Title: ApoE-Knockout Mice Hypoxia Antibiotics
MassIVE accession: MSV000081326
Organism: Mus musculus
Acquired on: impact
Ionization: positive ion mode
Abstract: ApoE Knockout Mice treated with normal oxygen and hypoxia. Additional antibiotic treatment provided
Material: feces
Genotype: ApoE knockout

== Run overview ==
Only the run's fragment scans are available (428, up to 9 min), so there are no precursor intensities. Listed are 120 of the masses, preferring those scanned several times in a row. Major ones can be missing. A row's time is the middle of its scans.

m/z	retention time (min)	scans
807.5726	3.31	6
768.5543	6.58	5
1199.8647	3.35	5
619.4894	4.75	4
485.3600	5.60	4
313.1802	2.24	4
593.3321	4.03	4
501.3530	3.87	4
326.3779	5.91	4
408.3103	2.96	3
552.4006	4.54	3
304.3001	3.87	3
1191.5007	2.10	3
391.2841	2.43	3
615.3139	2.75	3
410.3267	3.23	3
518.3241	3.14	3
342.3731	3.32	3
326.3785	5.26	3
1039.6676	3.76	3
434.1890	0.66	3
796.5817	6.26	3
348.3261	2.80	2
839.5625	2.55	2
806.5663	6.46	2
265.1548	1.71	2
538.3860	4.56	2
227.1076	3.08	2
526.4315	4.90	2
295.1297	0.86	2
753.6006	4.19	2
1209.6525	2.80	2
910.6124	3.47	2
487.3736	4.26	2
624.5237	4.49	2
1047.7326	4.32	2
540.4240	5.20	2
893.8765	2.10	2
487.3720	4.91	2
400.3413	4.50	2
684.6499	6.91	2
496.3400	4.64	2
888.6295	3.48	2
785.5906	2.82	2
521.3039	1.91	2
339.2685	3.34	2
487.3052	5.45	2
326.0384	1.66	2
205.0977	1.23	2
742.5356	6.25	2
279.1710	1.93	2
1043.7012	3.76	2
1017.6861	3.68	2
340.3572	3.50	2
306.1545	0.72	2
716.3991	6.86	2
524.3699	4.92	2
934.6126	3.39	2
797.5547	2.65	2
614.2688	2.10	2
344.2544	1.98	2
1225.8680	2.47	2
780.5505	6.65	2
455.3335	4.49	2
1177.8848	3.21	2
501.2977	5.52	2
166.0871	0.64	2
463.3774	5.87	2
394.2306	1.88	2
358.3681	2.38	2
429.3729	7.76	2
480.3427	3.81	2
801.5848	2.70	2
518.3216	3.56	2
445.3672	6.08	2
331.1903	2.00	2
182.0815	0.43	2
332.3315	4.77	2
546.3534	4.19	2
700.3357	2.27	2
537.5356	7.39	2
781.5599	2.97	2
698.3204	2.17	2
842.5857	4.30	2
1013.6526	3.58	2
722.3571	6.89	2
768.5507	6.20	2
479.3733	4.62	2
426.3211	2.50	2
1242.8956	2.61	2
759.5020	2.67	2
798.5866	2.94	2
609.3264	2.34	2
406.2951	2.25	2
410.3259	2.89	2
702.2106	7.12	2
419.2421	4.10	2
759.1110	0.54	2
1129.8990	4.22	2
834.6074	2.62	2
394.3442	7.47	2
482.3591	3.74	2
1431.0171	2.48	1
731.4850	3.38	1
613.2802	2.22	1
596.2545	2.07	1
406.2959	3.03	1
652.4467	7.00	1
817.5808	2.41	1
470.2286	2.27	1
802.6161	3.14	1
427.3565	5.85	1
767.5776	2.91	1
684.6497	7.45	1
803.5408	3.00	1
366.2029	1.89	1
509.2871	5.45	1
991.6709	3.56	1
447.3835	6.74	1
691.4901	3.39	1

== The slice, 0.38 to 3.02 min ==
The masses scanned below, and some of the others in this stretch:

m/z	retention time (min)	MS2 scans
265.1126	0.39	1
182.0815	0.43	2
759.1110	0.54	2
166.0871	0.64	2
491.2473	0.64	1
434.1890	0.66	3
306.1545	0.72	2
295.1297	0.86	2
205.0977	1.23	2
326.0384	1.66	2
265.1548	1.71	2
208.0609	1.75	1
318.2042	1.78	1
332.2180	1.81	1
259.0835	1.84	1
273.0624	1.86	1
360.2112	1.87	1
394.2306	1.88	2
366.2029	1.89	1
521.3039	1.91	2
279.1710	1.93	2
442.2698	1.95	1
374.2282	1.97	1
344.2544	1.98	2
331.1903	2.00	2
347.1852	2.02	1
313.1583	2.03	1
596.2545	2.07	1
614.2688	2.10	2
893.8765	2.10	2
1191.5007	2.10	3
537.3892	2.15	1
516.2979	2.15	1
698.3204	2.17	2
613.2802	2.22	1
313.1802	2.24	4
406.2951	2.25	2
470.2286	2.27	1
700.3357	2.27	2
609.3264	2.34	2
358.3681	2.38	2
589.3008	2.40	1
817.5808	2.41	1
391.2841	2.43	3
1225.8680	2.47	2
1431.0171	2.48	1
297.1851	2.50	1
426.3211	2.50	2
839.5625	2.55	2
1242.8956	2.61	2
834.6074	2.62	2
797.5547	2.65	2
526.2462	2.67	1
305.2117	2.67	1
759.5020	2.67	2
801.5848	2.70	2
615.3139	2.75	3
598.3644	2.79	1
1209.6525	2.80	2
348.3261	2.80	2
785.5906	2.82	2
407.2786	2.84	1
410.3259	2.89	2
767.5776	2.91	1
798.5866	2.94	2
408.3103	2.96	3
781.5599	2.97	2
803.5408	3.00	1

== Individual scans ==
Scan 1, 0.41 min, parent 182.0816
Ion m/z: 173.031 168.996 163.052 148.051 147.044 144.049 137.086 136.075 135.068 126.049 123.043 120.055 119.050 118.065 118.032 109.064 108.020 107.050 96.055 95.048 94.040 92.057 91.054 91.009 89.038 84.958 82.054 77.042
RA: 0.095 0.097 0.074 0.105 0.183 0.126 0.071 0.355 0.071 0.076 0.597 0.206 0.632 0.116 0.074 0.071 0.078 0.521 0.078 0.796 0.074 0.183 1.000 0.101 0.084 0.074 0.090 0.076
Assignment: Formula C9H11NO3, ion [M+H]+. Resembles Tyrosine (NC(Cc1ccc(O)cc1)C(=O)O) but not peak for peak; possibly an isomer. Belongs to Organic acids and derivatives / Carboxylic acids and derivatives.
Peak assignments:
  147.044 C9H7O2+ loss of H2O + NH3
  123.043 C7H7O2+ loss of C2H5NO
  119.050 C8H7O+ loss of CH5NO2
  107.050 C7H7O+ loss of C2H5NO2
  95.048 C6H7O+ loss of C3H5NO2
  91.054 C7H7+ loss of C2H5NO3

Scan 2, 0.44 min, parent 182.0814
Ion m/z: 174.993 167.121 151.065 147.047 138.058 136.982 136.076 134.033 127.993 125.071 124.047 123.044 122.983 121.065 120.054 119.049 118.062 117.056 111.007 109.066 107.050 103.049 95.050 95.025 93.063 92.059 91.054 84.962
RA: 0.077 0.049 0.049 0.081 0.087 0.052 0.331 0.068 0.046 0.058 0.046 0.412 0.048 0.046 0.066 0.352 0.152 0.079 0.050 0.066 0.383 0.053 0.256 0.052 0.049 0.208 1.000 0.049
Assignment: Level 3: C9H11NO3 | [M+H]+ | Tyrosine or isomer | NC(Cc1ccc(O)cc1)C(=O)O. Compound class: Organic acids and derivatives > Carboxylic acids and derivatives.
Peak assignments:
  136.076 C8H10NO+ loss of CH2O2
  123.044 C7H7O2+ loss of C2H5NO
  121.065 C8H9O+ loss of CH3NO2
  119.049 C8H7O+ loss of CH5NO2
  109.066 C7H9O+ loss of C2H3NO2
  107.050 C7H7O+ loss of C2H5NO2
  95.050 C6H7O+ loss of C3H5NO2
  91.054 C7H7+ loss of C2H5NO3

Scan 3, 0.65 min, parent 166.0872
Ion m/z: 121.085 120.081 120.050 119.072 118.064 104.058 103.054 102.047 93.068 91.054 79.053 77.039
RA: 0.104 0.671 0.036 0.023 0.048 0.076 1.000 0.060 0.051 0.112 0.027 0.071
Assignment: Phenylalanine, C9H11NO2, [M+H]+, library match (level 2). SMILES NC(Cc1ccccc1)C(=O)O. Class: Organic acids and derivatives > Carboxylic acids and derivatives.
Peak assignments:
  120.081 C8H10N+ phenylalanine immonium
  103.054 C8H7+ loss of CH5NO2
  91.054 C7H7+ benzyl/tropylium
  79.053 C6H7+ (*c1ccccc1)

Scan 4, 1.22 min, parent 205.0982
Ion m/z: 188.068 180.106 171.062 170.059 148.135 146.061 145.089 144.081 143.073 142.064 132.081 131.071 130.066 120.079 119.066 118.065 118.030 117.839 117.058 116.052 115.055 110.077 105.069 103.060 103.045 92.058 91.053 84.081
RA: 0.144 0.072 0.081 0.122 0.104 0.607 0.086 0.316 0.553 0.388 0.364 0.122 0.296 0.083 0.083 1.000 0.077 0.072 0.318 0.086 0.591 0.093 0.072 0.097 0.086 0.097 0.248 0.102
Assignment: Level 3: C11H12N2O2 | [M+H]+ | Tryptophan or isomer | NC(Cc1c[nH]c2ccccc12)C(=O)O. Belongs to Indoles and derivatives.
Peak assignments:
  146.061 C9H8NO+ loss of C2H5NO
  144.081 C10H10N+ loss of CH3NO2
  143.073 C10H9N+•
  132.081 C9H10N+ loss of C2H3NO2
  130.066 C9H8N+ loss of C2H5NO2
  118.065 C8H8N+ loss of C3H5NO2
  117.058 C8H7N+•
  115.055 C9H7+ loss of C2H6N2O2

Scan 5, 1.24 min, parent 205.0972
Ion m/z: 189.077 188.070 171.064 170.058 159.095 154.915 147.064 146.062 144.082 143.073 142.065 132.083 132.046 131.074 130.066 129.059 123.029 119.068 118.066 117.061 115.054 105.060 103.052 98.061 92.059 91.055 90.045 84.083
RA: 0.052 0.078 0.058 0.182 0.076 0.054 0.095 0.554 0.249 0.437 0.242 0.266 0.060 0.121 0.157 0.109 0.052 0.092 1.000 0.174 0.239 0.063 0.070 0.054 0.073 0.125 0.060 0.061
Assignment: [M+H]+ of C11H12N2O2. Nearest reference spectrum Tryptophan, NC(Cc1c[nH]c2ccccc12)C(=O)O; the fit is partial, so an isomer is as likely. Compound class: Organoheterocyclic compounds / Indoles and derivatives.
Peak assignments:
  188.070 C11H10NO2+ loss of NH3
  146.062 C9H8NO+ loss of C2H5NO
  144.082 C10H10N+ loss of CH3NO2
  143.073 C10H9N+•
  142.065 C10H8N+ loss of CH5NO2
  130.066 C9H8N+ loss of C2H5NO2
  118.066 C8H8N+ loss of C3H5NO2
  115.054 C9H7+ loss of C2H6N2O2
  91.055 C7H7+ loss of C4H6N2O2

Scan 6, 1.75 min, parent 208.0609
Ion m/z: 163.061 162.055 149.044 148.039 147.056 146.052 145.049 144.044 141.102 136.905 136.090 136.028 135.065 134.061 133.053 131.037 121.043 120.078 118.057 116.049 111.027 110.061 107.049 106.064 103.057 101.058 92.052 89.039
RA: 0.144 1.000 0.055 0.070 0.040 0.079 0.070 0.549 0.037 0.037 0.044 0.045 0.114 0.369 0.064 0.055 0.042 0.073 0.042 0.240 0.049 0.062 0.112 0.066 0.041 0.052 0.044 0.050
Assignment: C10H10NO4+; most likely C10H9NO4 as [M+H]+. No structure assigned. Class: Indoles and derivatives.
Peak assignments:
  162.055 C9H8NO2+ loss of CH2O2
  148.039 C8H6NO2+ loss of C2H4O2
  144.044 C9H6NO+ loss of CH2O2 + H2O
  134.061 C8H8NO+ loss of C2H2O3
  116.049 C8H6N+ loss of C2H4O4
  110.061 C6H8NO+ loss of C4H2O3
  107.049 C7H7O+ loss of C3H3NO3
  89.039 C7H5+ loss of C3H5NO4
Chance of each structure for C10H9NO4 [M+H]+:
  0.14 2-(7-hydroxy-2-oxo-1,3-dihydroindol-3-yl)acetic acid, O=C(O)CC1C(=O)Nc2c(O)cccc21
  0.05 2-(6-hydroxy-2-oxo-1,3-dihydroindol-3-yl)acetic acid, O=C(O)CC1C(=O)Nc2cc(O)ccc21
  0.03 2-(5-hydroxy-2-oxo-1,3-dihydroindol-3-yl)acetic acid, O=C(O)CC1C(=O)Nc2ccc(O)cc21 (in silico)
  0.78 not listed

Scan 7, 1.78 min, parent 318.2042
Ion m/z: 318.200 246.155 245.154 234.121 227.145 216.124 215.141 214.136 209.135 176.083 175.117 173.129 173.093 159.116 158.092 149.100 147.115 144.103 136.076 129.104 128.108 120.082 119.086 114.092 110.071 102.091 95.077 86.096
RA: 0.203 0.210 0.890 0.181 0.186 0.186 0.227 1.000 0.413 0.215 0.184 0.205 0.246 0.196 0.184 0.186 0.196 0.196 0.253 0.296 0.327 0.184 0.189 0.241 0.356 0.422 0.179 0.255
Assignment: Ion formula probably C14H28N3O5+. A better scan would help confirm this.
Peak assignments:
  318.200 precursor
  245.154 C14H19N3O+•
  216.124 C10H18NO4+ loss of C4H10N2O
  176.083 C11H12O2+•
  173.129 C8H17N2O2+ loss of C6H11NO3
  173.093 C7H13N2O3+ loss of C7H15NO2
  159.116 C12H15+
  158.092 C6H12N3O2+ loss of C8H16O3
  144.103 C7H14NO2+ loss of C7H14N2O3
  136.076 C8H10NO+
  128.108 C7H14NO+ loss of C7H14N2O4
  120.082 C8H10N+
  119.086 C9H11+
  114.092 C6H12NO+
  110.071 C5H8N3+
  102.091 C5H12NO+
  86.096 C5H12N+
Chance of each structure for C14H27N3O5 [M+H]+:
  0.11 Ser-Ile-Val, CCC(C)C(NC(=O)C(N)CO)C(=O)NC(C(=O)O)C(C)C
  0.08 Ser-Leu-Val, CC(C)CC(NC(=O)C(N)CO)C(=O)NC(C(=O)O)C(C)C
  0.06 Leu-Ser-Val, CC(C)CC(N)C(=O)NC(CO)C(=O)NC(C(=O)O)C(C)C
  0.04 Ile-Ser-Val, CCC(C)C(N)C(=O)NC(CO)C(=O)NC(C(=O)O)C(C)C
  0.71 not listed

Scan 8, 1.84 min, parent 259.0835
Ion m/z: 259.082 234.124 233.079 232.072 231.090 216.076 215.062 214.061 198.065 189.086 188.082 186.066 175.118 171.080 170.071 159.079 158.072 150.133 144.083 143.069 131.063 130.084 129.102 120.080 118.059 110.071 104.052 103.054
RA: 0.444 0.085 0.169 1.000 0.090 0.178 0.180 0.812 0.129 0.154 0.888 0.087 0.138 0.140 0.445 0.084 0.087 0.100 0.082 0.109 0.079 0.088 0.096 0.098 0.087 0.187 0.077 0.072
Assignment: C12H11N4O3+; most likely C12H10N4O3 as [M+H]+. No structure assigned. Class: Pteridines and derivatives.
Peak assignments:
  259.082 precursor
  233.079 C11H11N3O3+•
  232.072 C11H10N3O3+ loss of HCN
  216.076 C11H10N3O2+ loss of HNCO
  214.061 C11H8N3O2+ loss of CH3NO
  188.082 C10H10N3O+ loss of C2HNO2
  186.066 C10H8N3O+ loss of C2H3NO2
  171.080 C10H9N3+•
  170.071 C10H8N3+ loss of C2H3NO3
  158.072 C9H8N3+ loss of C3H3NO3
  103.054 C8H7+ loss of C4H4N4O3
Chance of each structure for C12H10N4O3 [M+H]+:
  0.30 11-hydroxylumichrome, Cc1cc2nc3[nH]c(=O)[nH]c(=O)c3nc2cc1CO
  0.06 8-(hydroxymethyl)-7-methyl-1H-benzo[g]pteridine-2,4-dione, Cc1cc2nc3c(=O)[nH]c(=O)nc-3[nH]c2cc1CO (in silico)
  0.64 not listed

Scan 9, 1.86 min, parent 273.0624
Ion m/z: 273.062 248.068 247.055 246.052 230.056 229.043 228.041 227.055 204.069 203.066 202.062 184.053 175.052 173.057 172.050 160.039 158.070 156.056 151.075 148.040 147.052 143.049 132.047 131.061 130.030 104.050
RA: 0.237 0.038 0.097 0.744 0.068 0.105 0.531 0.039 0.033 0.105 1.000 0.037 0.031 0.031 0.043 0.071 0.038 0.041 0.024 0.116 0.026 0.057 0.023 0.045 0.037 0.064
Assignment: C12H9N4O4+; most likely C12H8N4O4 as [M+H]+. No structure assigned. Class: Pteridines and derivatives.
Peak assignments:
  273.062 precursor
  246.052 C11H8N3O4+ loss of HCN
  230.056 C11H8N3O3+ loss of HNCO
  228.041 C11H6N3O3+ loss of CH3NO
  202.062 C10H8N3O2+ loss of C2HNO2
  160.039 C9H6NO2+ loss of C3H3N3O2
  156.056 C9H6N3+ loss of C3H3NO4
  148.040 C8H6NO2+ loss of C4H3N3O2
  143.049 C10H7O+ loss of C2H2N4O3
  131.061 C8H7N2+ loss of C4H2N2O4
  104.050 C7H6N+ loss of C5H3N3O4
Chance of each structure for C12H8N4O4 [M+H]+:
  0.25 10-methyl-2,4-dioxobenzo[g]pteridine-7-carboxylic acid, Cn1c2nc(=O)[nH]c(=O)c-2nc2cc(C(=O)O)ccc21
  0.18 7-methyl-2,4-dioxo-1H-benzo[g]pteridine-8-carboxylic acid, Cc1cc2nc3c(=O)[nH]c(=O)[nH]c3nc2cc1C(=O)O
  0.11 8-methyl-2,4-dioxo-1H-benzo[g]pteridine-7-carboxylic acid, Cc1cc2nc3[nH]c(=O)[nH]c(=O)c3nc2cc1C(=O)O
  0.05 4-(2,6-dioxo-3,5-dihydropurin-8-yl)benzoic acid, O=C1NC(=O)C2N=C(c3ccc(C(=O)O)cc3)N=C2N1
  0.41 not listed

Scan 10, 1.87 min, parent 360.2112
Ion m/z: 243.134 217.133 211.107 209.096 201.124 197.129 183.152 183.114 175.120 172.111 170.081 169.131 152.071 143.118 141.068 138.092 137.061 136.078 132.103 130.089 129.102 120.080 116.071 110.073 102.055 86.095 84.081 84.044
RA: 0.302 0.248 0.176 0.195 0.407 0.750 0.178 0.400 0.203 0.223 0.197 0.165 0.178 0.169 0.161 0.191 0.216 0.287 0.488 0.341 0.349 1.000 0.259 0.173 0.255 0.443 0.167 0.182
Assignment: C16H30N3O6+; most likely C16H29N3O6 as [M+H]+. No structure assigned.
Peak assignments:
  243.134 C11H19N2O4+ loss of C5H11NO2
  211.107 C10H15N2O3+ loss of C6H15NO3
  201.124 C9H17N2O3+ loss of C7H13NO3
  197.129 C10H17N2O2+ loss of C6H13NO4
  183.114 C9H15N2O2+ loss of C7H15NO4
  172.111 C12H14N+
  170.081 C8H12NO3+ loss of C8H18N2O3
  152.071 C8H10NO2+
  143.118 C7H15N2O+
  138.092 C8H12NO+
  137.061 C8H9O2+
  132.103 C6H14NO2+
  129.102 C6H13N2O+
  120.080 C8H10N+
  116.071 C5H10NO2+
  102.055 C4H8NO2+
  84.081 C5H10N+
  84.044 C4H6NO+

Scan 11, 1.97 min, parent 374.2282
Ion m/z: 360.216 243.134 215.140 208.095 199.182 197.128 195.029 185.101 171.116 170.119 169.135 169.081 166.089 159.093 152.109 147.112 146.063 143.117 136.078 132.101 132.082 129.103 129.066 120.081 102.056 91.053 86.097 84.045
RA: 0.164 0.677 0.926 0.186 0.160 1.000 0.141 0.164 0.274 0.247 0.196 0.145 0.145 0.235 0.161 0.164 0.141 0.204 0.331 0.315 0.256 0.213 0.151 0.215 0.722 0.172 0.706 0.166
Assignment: Ion formula probably C17H32N3O6+.
Peak assignments:
  360.216 C16H30N3O6+ loss of CH2
  243.134 C11H19N2O4+ loss of C6H13NO2
  215.140 C10H19N2O3+ loss of C7H13NO3
  199.182 C11H23N2O+ loss of C6H9NO5
  197.128 C10H17N2O2+ loss of C7H15NO4
  195.029 C9H7O5+
  171.116 C13H15+
  170.119 C9H16NO2+
  169.135 C9H17N2O+
  132.082 C9H10N+
  129.103 C6H13N2O+
  129.066 C5H9N2O2+
  120.081 C8H10N+
  86.097 C5H12N+
  84.045 C4H6NO+
Chance of each structure for C17H31N3O6 [M+H]+:
  0.08 Glu-Ile-Leu, CCC(C)C(NC(=O)C(N)CCC(=O)O)C(=O)NC(CC(C)C)C(=O)O
  0.07 Ile-Glu-Ile, CCC(C)C(N)C(=O)NC(CCC(=O)O)C(=O)NC(C(=O)O)C(C)CC
  0.06 Leu-Glu-Ile, CCC(C)C(NC(=O)C(CCC(=O)O)NC(=O)C(N)CC(C)C)C(=O)O
  0.06 Ile-Glu-Leu, CCC(C)C(N)C(=O)NC(CCC(=O)O)C(=O)NC(CC(C)C)C(=O)O
  0.73 not listed

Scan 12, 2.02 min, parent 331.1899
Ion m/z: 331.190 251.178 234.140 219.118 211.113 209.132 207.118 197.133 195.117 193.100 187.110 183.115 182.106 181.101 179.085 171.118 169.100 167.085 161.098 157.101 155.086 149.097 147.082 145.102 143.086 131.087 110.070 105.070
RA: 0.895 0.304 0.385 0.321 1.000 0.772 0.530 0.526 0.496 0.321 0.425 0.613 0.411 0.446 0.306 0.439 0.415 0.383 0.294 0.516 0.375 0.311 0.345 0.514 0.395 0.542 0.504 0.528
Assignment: The ion is C20H27O4+.
Peak assignments:
  331.190 precursor
  234.140 C18H18+•
  219.118 C17H15+
  211.113 C15H15O+ loss of C5H12O3
  209.132 C16H17+ loss of C4H10O4
  197.133 C15H17+ loss of C5H10O4
  195.117 C15H15+ loss of C5H12O4
  181.101 C14H13+ loss of C6H14O4
  179.085 C14H11+
  171.118 C13H15+ loss of C7H12O4
  167.085 C13H11+ loss of C7H16O4
  157.101 C12H13+ loss of C8H14O4
  155.086 C12H11+ loss of C8H16O4
  149.097 C10H13O+ loss of C10H14O3
  145.102 C11H13+ loss of C9H14O4
  143.086 C11H11+ loss of C9H16O4
  105.070 C8H9+

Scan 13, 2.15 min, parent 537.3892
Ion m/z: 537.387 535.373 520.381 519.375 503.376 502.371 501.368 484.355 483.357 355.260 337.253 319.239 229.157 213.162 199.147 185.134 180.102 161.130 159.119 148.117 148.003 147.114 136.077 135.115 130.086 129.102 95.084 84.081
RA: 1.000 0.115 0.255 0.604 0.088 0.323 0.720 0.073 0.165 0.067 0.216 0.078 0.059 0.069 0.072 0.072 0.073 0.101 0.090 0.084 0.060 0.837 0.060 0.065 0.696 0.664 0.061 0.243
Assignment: C30H53N2O6+; most likely C30H52N2O6 as [M+H]+. No structure assigned. Class: Steroids and steroid derivatives.
Peak assignments:
  537.387 precursor
  501.368 C30H49N2O4+ loss of 2 H2O
  355.260 C19H35N2O4+ loss of C11H18O2
  319.239 C19H31N2O2+
  185.134 C14H17+
  180.102 C10H14NO2+
  161.130 C7H17N2O2+
  147.114 C6H15N2O2+
  136.077 C8H10NO+
  130.086 C6H12NO2+
  129.102 C6H13N2O+
  84.081 C5H10N+

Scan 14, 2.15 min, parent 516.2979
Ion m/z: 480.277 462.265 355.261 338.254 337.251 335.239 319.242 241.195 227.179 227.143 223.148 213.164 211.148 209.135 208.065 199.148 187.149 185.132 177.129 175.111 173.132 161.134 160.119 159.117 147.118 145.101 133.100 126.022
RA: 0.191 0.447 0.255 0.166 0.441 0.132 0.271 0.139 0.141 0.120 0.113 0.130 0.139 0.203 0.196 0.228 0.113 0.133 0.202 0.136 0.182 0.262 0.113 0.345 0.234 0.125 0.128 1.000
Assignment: C26H46NO7S+; most likely C26H45NO7S as [M+H]+. No structure assigned. Class: Steroids and steroid derivatives.
Peak assignments:
  480.277 C26H42NO5S+ loss of 2 H2O
  335.239 C24H31O+
  319.242 C24H31+
  241.195 C18H25+
  227.179 C17H23+
  227.143 C16H19O+
  223.148 C17H19+
  213.164 C16H21+
  211.148 C16H19+
  208.065 C7H14NO4S+
  199.148 C15H19+
  187.149 C14H19+
  185.132 C14H17+
  177.129 C12H17O+
  173.132 C13H17+
  161.134 C12H17+
  159.117 C12H15+
  147.118 C11H15+
  145.101 C11H13+
  126.022 C2H8NO3S+

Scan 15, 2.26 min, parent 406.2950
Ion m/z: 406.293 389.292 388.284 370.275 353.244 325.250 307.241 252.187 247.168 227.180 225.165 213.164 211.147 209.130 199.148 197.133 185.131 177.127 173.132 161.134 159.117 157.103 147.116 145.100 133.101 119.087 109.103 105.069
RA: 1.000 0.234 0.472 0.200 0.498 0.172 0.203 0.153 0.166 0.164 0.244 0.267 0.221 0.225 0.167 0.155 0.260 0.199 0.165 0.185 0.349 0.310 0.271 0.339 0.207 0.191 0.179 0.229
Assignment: Precursor loses 2 H2O to 370.275. Fragments with one fitting formula: 161.134 C12H17+, 159.117 C12H15+, 147.116 C11H15+, 133.101 C10H13+.

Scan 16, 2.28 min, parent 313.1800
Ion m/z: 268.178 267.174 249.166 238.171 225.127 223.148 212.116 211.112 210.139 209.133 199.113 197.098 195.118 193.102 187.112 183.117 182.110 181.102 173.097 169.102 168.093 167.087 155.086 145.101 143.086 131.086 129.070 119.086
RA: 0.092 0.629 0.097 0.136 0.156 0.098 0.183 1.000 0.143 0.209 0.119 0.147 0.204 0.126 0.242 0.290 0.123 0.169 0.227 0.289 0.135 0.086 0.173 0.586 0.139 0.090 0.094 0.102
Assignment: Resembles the [M+H-H2O]+ spectrum of 9-hydroxy-1,4a-dimethyl-7-propan-2-yl-2,3,4,9,10,10a-hexahydrophenanthrene-1-carboxylic acid (CC(C)c1ccc2c(c1)C(O)CC1C(C)(C(=O)O)CCCC21C, m/z 299.2006); the precursor differs by +O -H2. (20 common, 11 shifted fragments) That gives C20H25O3+. The scaffold is a hypothesis.
Peak assignments:
  267.174 C19H23O+ loss of CH2O2
  225.127 C16H17O+ loss of C4H8O2
  223.148 C17H19+ loss of C3H6O3
  211.112 C15H15O+ loss of C5H10O2
  209.133 C16H17+ loss of C4H8O3
  199.113 C14H15O+ loss of C6H10O2
  197.098 C14H13O+ loss of C6H12O2
  195.118 C15H15+ loss of C5H10O3
  187.112 C13H15O+ loss of C7H10O2
  183.117 C14H15+ loss of C6H10O3
  182.110 C14H14+•
  181.102 C14H13+ loss of C6H12O3
  173.097 C12H13O+ loss of C8H12O2
  169.102 C13H13+ loss of C7H12O3
  168.093 C13H12+•
  167.087 C13H11+ loss of C7H14O3
  155.086 C12H11+ loss of C8H14O3
  145.101 C11H13+ loss of C9H12O3
  143.086 C11H11+ loss of C9H14O3
  131.086 C10H11+ loss of C10H14O3
  129.070 C10H9+ loss of C10H16O3

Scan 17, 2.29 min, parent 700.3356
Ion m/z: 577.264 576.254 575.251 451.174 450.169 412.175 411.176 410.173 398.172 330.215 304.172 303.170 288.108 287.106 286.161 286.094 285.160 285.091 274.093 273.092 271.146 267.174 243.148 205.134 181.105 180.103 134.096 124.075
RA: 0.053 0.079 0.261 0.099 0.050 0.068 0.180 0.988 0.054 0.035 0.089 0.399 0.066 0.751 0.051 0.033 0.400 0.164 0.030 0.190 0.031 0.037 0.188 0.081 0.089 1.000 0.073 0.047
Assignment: C35H50N5O8S+; most likely C35H49N5O8S as [M+H]+. No structure assigned. Class: Tetrapyrroles and derivatives.
Peak assignments:
  303.170 C17H23N2O3+
  205.134 C12H17N2O+
  180.103 C10H14NO2+
  124.075 C7H10NO+
Chance of each structure for C35H49N5O8S [M+H]+:
  0.06 CCC1=C(C)C(Cc2[nH]c(Cc3[nH]c(CC4NC(=O)C(C)=C4CC)c(C)c3CCC(=O)O)c(CCC(=O)NCCS(=O)(=O)O)c2C)NC1=O (in silico)
  0.05 CCC1=C(C)C(Cc2[nH]c(Cc3[nH]c(CC4NC(=O)C(C)=C4CC)c(C)c3CCC(=O)NCCS(=O)(=O)O)c(CCC(=O)O)c2C)NC1=O (in silico)
  0.89 not listed

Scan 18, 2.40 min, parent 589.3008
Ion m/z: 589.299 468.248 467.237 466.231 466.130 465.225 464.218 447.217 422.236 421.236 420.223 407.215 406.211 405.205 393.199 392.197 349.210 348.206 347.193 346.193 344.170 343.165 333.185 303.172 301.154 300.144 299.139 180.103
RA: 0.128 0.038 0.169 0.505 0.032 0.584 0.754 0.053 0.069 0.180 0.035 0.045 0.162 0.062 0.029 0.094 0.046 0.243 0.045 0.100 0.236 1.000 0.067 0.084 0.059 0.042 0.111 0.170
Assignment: C33H41N4O6+; most likely C33H40N4O6 as [M+H]+. No structure assigned. Class: Tetrapyrroles and derivatives.
Peak assignments:
  589.299 precursor
  465.225 C26H31N3O5+•
  464.218 C26H30N3O5+ loss of C7H11NO
  447.217 C28H31O5+ loss of C5H10N4O
  421.236 C22H33N2O6+ loss of C11H8N2
  392.197 C23H26N3O3+ loss of C10H15NO3
  347.193 C14H27N4O6+
  346.193 C22H24N3O+
  343.165 C19H23N2O4+
  303.172 C17H23N2O3+
  299.139 C17H19N2O3+
  180.103 C10H14NO2+
Chance of each structure for C33H40N4O6 [M+H]+:
  0.50 C=CC1=C(C)C(CC2=NC(=Cc3[nH]c(CC4NC(=O)C(C)=C4CC)c(C)c3CCC(=O)O)C(CCC(=O)O)=C2C)NC1=O
  0.50 not listed

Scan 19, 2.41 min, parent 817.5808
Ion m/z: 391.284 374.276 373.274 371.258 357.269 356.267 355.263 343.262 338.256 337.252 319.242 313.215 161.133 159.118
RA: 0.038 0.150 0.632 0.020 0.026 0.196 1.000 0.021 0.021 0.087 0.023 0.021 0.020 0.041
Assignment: The ion is C48H81O10+. Class: Steroids and steroid derivatives.
Peak assignments:
  373.274 C24H37O3+
  355.263 C24H35O2+
  337.252 C24H33O+
  159.118 C12H15+

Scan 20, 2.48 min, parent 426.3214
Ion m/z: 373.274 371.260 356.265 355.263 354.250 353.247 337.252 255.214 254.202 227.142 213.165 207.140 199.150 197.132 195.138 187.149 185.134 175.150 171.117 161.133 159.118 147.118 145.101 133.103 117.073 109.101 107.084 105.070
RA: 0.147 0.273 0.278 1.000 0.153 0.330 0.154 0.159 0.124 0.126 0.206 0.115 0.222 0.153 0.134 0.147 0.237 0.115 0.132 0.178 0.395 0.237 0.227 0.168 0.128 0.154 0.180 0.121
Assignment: Tentative: cholic acid (C24H40O5, [M+NH4]+), C1CC2(C)C(CC1O)CC(O)C1C2CC(O)C2(C)C(C(C)CCC(=O)O)CCC12, or a close isomer. (Lipids and lipid-like molecules > Steroids and steroid derivatives).
Peak assignments:
  355.263 C24H35O2+
  337.252 C24H33O+
  213.165 C16H21+
  199.150 C15H19+
  187.149 C14H19+
  185.134 C14H17+
  175.150 C13H19+
  171.117 C13H15+
  161.133 C12H17+
  159.118 C12H15+
  147.118 C11H15+
  145.101 C11H13+
  109.101 C8H13+
  105.070 C8H9+

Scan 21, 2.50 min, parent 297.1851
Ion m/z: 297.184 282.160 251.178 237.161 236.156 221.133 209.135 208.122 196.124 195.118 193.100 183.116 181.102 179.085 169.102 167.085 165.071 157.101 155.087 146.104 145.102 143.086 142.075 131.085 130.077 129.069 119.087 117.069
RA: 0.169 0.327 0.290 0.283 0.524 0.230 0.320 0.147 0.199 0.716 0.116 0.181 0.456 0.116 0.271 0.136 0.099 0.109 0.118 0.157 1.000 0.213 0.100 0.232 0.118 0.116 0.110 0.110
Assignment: The ion is C20H25O2+.
Peak assignments:
  297.184 precursor
  236.156 C18H20+•
  221.133 C17H17+ loss of C3H8O2
  195.118 C15H15+ loss of C5H10O2
  183.116 C14H15+ loss of C6H10O2
  181.102 C14H13+ loss of C6H12O2
  179.085 C14H11+ loss of C6H14O2
  169.102 C13H13+ loss of C7H12O2
  167.085 C13H11+ loss of C7H14O2
  165.071 C13H9+ loss of C7H16O2
  157.101 C12H13+ loss of C8H12O2
  145.102 C11H13+ loss of C9H12O2
  143.086 C11H11+ loss of C9H14O2
  131.085 C10H11+ loss of C10H14O2
  130.077 C10H10+•

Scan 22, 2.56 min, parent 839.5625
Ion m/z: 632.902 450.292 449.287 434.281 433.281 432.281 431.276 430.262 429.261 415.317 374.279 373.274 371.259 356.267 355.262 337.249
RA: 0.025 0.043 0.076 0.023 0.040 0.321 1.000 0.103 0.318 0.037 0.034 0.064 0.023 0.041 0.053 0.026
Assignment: Comes out with scan 20, and together they fit one molecule, C24H40O5, as [M+NH4]+ there and [2M+Na]+ here. That would make the ion C48H80NaO10+.

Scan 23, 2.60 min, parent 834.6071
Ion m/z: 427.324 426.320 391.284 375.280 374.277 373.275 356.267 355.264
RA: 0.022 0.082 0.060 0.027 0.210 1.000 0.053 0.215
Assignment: The ion is C48H84NO10+. Class: Steroids and steroid derivatives.
Peak assignments:
  426.320 C24H44NO5+
  391.284 C24H39O4+
  373.275 C24H37O3+
  355.264 C24H35O2+

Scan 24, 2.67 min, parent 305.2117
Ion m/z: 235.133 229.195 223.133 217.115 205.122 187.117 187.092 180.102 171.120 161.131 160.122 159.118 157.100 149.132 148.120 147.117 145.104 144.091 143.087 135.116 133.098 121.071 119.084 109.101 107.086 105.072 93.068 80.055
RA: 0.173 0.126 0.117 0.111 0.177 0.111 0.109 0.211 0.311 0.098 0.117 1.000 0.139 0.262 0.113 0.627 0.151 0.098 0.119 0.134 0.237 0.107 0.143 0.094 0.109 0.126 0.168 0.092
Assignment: Ion formula probably C19H29O3+.
Peak assignments:
  235.133 C14H19O3+ loss of C5H10
  229.195 C17H25+ loss of C2H4O3
  223.133 C13H19O3+ loss of C6H10
  205.122 C13H17O2+ loss of C6H12O
  159.118 C12H15+ loss of C7H14O3
  149.132 C11H17+ loss of C8H12O3
  147.117 C11H15+ loss of C8H14O3
  143.087 C11H11+ loss of C8H18O3
  109.101 C8H13+ loss of C11H16O3
  107.086 C8H11+ loss of C11H18O3

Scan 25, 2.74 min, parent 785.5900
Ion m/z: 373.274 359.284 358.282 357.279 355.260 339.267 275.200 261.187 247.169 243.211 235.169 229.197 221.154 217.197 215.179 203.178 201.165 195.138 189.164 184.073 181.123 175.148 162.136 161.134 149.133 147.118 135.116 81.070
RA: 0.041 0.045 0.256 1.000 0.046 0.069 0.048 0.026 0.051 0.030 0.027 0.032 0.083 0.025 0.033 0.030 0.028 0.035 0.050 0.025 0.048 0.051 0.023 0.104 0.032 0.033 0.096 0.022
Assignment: The ion is C48H81O8+. Class: Steroids and steroid derivatives.
Peak assignments:
  373.274 C24H37O3+
  357.279 C24H37O2+
  339.267 C24H35O+
  275.200 C18H27O2+
  247.169 C16H23O2+
  221.154 C14H21O2+
  189.164 C14H21+
  181.123 C11H17O2+
  175.148 C13H19+
  161.134 C12H17+
  135.116 C10H15+

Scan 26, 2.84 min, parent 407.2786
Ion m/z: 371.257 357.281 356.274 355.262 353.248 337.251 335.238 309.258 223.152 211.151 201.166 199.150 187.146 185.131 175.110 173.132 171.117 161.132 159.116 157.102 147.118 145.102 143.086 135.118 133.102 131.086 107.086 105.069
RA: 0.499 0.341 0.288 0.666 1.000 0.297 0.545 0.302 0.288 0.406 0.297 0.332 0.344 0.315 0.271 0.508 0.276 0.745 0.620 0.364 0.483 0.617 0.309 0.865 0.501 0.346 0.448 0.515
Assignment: The ion is C24H39O5+. Class: Steroids and steroid derivatives.
Peak assignments:
  371.257 C24H35O3+ loss of 2 H2O
  353.248 C24H33O2+ loss of 3 H2O
  335.238 C24H31O+
  309.258 C23H33+
  201.166 C15H21+
  199.150 C15H19+
  173.132 C13H17+
  171.117 C13H15+
  161.132 C12H17+
  157.102 C12H13+
  147.118 C11H15+
  145.102 C11H13+
  143.086 C11H11+
  135.118 C10H15+
  133.102 C10H13+
  131.086 C10H11+
  107.086 C8H11+

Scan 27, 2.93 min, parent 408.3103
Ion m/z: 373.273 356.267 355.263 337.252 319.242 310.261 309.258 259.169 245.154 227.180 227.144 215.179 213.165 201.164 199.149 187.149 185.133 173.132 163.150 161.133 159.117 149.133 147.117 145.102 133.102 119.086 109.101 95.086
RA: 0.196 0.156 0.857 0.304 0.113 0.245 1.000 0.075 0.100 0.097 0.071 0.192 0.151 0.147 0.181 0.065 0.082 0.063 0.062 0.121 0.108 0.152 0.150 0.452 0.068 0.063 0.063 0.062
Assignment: Tentative: 12-Ketolithocholic acid (C24H38O4, [M+NH4]+), C(CC(=O)O)C(C)C1CCC2C3CCC4CC(O)CCC4(C)C3CC(=O)C12C, or a close isomer. Belongs to Lipids and lipid-like molecules > Steroids and steroid derivatives.
Peak assignments:
  373.273 C24H37O3+ loss of H2O + NH3
  355.263 C24H35O2+ loss of 2 H2O + NH3
  337.252 C24H33O+
  309.258 C23H33+
  215.179 C16H23+ loss of C8H19NO4
  213.165 C16H21+
  201.164 C15H21+
  199.149 C15H19+
  187.149 C14H19+
  185.133 C14H17+
  161.133 C12H17+
  159.117 C12H15+
  149.133 C11H17+
  147.117 C11H15+
  145.102 C11H13+
  133.102 C10H13+
  119.086 C9H11+
  109.101 C8H13+
  95.086 C7H11+

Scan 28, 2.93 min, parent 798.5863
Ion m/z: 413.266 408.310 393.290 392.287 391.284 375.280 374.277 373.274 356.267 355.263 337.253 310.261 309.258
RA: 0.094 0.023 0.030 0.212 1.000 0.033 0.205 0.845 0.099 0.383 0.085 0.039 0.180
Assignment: Elutes with scan 27, and the two masses fit one molecule, C24H38O4, as [M+NH4]+ there and [2M+NH4]+ here. That would make the ion C48H80NO8+.
Peak assignments:
  391.284 C24H39O4+
  373.274 C24H37O3+
  355.263 C24H35O2+
  337.253 C24H33O+
  309.258 C23H33+

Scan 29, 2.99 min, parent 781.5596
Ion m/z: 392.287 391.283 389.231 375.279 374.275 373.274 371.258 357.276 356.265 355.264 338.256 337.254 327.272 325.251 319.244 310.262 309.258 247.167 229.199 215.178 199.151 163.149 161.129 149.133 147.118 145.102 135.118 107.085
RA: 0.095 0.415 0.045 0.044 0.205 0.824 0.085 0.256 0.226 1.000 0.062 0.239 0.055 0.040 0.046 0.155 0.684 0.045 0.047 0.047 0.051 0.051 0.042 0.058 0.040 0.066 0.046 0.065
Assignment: Comes out with scan 27, and the two masses fit one molecule, C24H38O4, as [M+NH4]+ there and [2M+H]+ here. That would make the ion C48H77O8+.
Peak assignments:
  391.283 C24H39O4+
  389.231 C23H33O5+
  373.274 C24H37O3+
  371.258 C24H35O3+
  355.264 C24H35O2+
  337.254 C24H33O+
  319.244 C24H31+
  309.258 C23H33+
  163.149 C12H19+
  149.133 C11H17+
  147.118 C11H15+
  145.102 C11H13+
  135.118 C10H15+

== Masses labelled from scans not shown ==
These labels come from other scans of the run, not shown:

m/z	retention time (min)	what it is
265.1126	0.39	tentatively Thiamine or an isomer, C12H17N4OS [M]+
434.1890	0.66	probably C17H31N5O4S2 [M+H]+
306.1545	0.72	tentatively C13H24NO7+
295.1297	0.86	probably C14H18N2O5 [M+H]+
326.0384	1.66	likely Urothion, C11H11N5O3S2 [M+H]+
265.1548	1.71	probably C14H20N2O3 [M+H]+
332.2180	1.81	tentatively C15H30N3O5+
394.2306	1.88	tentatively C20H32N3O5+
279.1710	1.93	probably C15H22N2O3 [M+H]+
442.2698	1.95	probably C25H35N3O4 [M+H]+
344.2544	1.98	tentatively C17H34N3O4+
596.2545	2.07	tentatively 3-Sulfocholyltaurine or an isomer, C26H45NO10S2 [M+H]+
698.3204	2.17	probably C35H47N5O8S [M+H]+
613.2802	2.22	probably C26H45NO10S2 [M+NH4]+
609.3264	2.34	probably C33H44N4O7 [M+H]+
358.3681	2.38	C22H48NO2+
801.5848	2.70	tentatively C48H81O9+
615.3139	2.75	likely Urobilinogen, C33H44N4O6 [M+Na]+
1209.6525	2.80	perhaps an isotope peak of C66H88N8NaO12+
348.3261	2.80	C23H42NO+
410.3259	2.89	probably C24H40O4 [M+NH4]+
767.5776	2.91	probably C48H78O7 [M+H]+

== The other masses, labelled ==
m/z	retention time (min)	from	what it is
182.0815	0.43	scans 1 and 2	tentatively Tyrosine or an isomer, C9H11NO3 [M+H]+
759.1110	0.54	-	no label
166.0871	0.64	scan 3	putatively Phenylalanine, C9H11NO2 [M+H]+
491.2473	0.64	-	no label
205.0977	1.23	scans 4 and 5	tentatively Tryptophan or an isomer, C11H12N2O2 [M+H]+
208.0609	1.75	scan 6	probably C10H9NO4 [M+H]+
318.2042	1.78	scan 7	tentatively C14H28N3O5+
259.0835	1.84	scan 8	probably C12H10N4O3 [M+H]+
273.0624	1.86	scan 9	probably C12H8N4O4 [M+H]+
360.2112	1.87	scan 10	probably C16H29N3O6 [M+H]+
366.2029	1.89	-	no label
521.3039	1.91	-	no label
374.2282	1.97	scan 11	tentatively C17H32N3O6+
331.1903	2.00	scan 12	C20H27O4+
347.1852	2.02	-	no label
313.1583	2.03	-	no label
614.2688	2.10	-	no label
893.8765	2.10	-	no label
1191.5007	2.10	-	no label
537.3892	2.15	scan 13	probably C30H52N2O6 [M+H]+
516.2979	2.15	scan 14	probably C26H45NO7S [M+H]+
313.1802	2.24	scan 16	C20H25O3+
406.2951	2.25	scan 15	no label
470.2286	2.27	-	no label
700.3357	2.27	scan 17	probably C35H49N5O8S [M+H]+
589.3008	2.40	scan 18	probably C33H40N4O6 [M+H]+
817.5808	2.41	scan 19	C48H81O10+
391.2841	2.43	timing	probably [M+H-H2O]+ of the molecule that gives 426.3211 (tentatively cholic acid or an isomer)
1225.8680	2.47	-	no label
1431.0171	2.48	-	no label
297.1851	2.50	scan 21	C20H25O2+
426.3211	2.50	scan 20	tentatively cholic acid or an isomer, C24H40O5 [M+NH4]+
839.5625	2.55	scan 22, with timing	probably [2M+Na]+ of the molecule that gives 426.3211 (tentatively cholic acid or an isomer)
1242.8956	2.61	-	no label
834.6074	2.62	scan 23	C48H84NO10+
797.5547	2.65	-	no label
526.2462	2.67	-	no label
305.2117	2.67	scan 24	tentatively C19H29O3+
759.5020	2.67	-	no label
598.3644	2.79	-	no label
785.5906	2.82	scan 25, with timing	probably [2M+H]+ of the molecule that gives 410.3259 (C24H40O4)
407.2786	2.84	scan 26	C24H39O5+
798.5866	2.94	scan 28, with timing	probably [2M+NH4]+ of the molecule that gives 408.3103 (tentatively 12-Ketolithocholic acid or an isomer)
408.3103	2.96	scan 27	tentatively 12-Ketolithocholic acid or an isomer, C24H38O4 [M+NH4]+
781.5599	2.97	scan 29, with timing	probably [2M+H]+ of the molecule that gives 408.3103 (tentatively 12-Ketolithocholic acid or an isomer)
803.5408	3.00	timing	probably [2M+Na]+ of the molecule that gives 408.3103 (tentatively 12-Ketolithocholic acid or an isomer)

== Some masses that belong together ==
- At 2.50 min, 3 masses probably come from one molecule, tentatively cholic acid or an isomer (C24H40O5): 426.3211 [M+NH4]+, 391.2841 [M+H-H2O]+ and 839.5625 [2M+Na]+.
- At 2.89 min, 2 masses probably come from one molecule, C24H40O4: 410.3259 [M+NH4]+ and 785.5906 [2M+H]+.
- At 2.96 min, 4 masses probably come from one molecule, tentatively 12-Ketolithocholic acid or an isomer (C24H38O4): 408.3103 [M+NH4]+, 781.5599 [2M+H]+, 803.5408 [2M+Na]+ and 798.5866 [2M+NH4]+.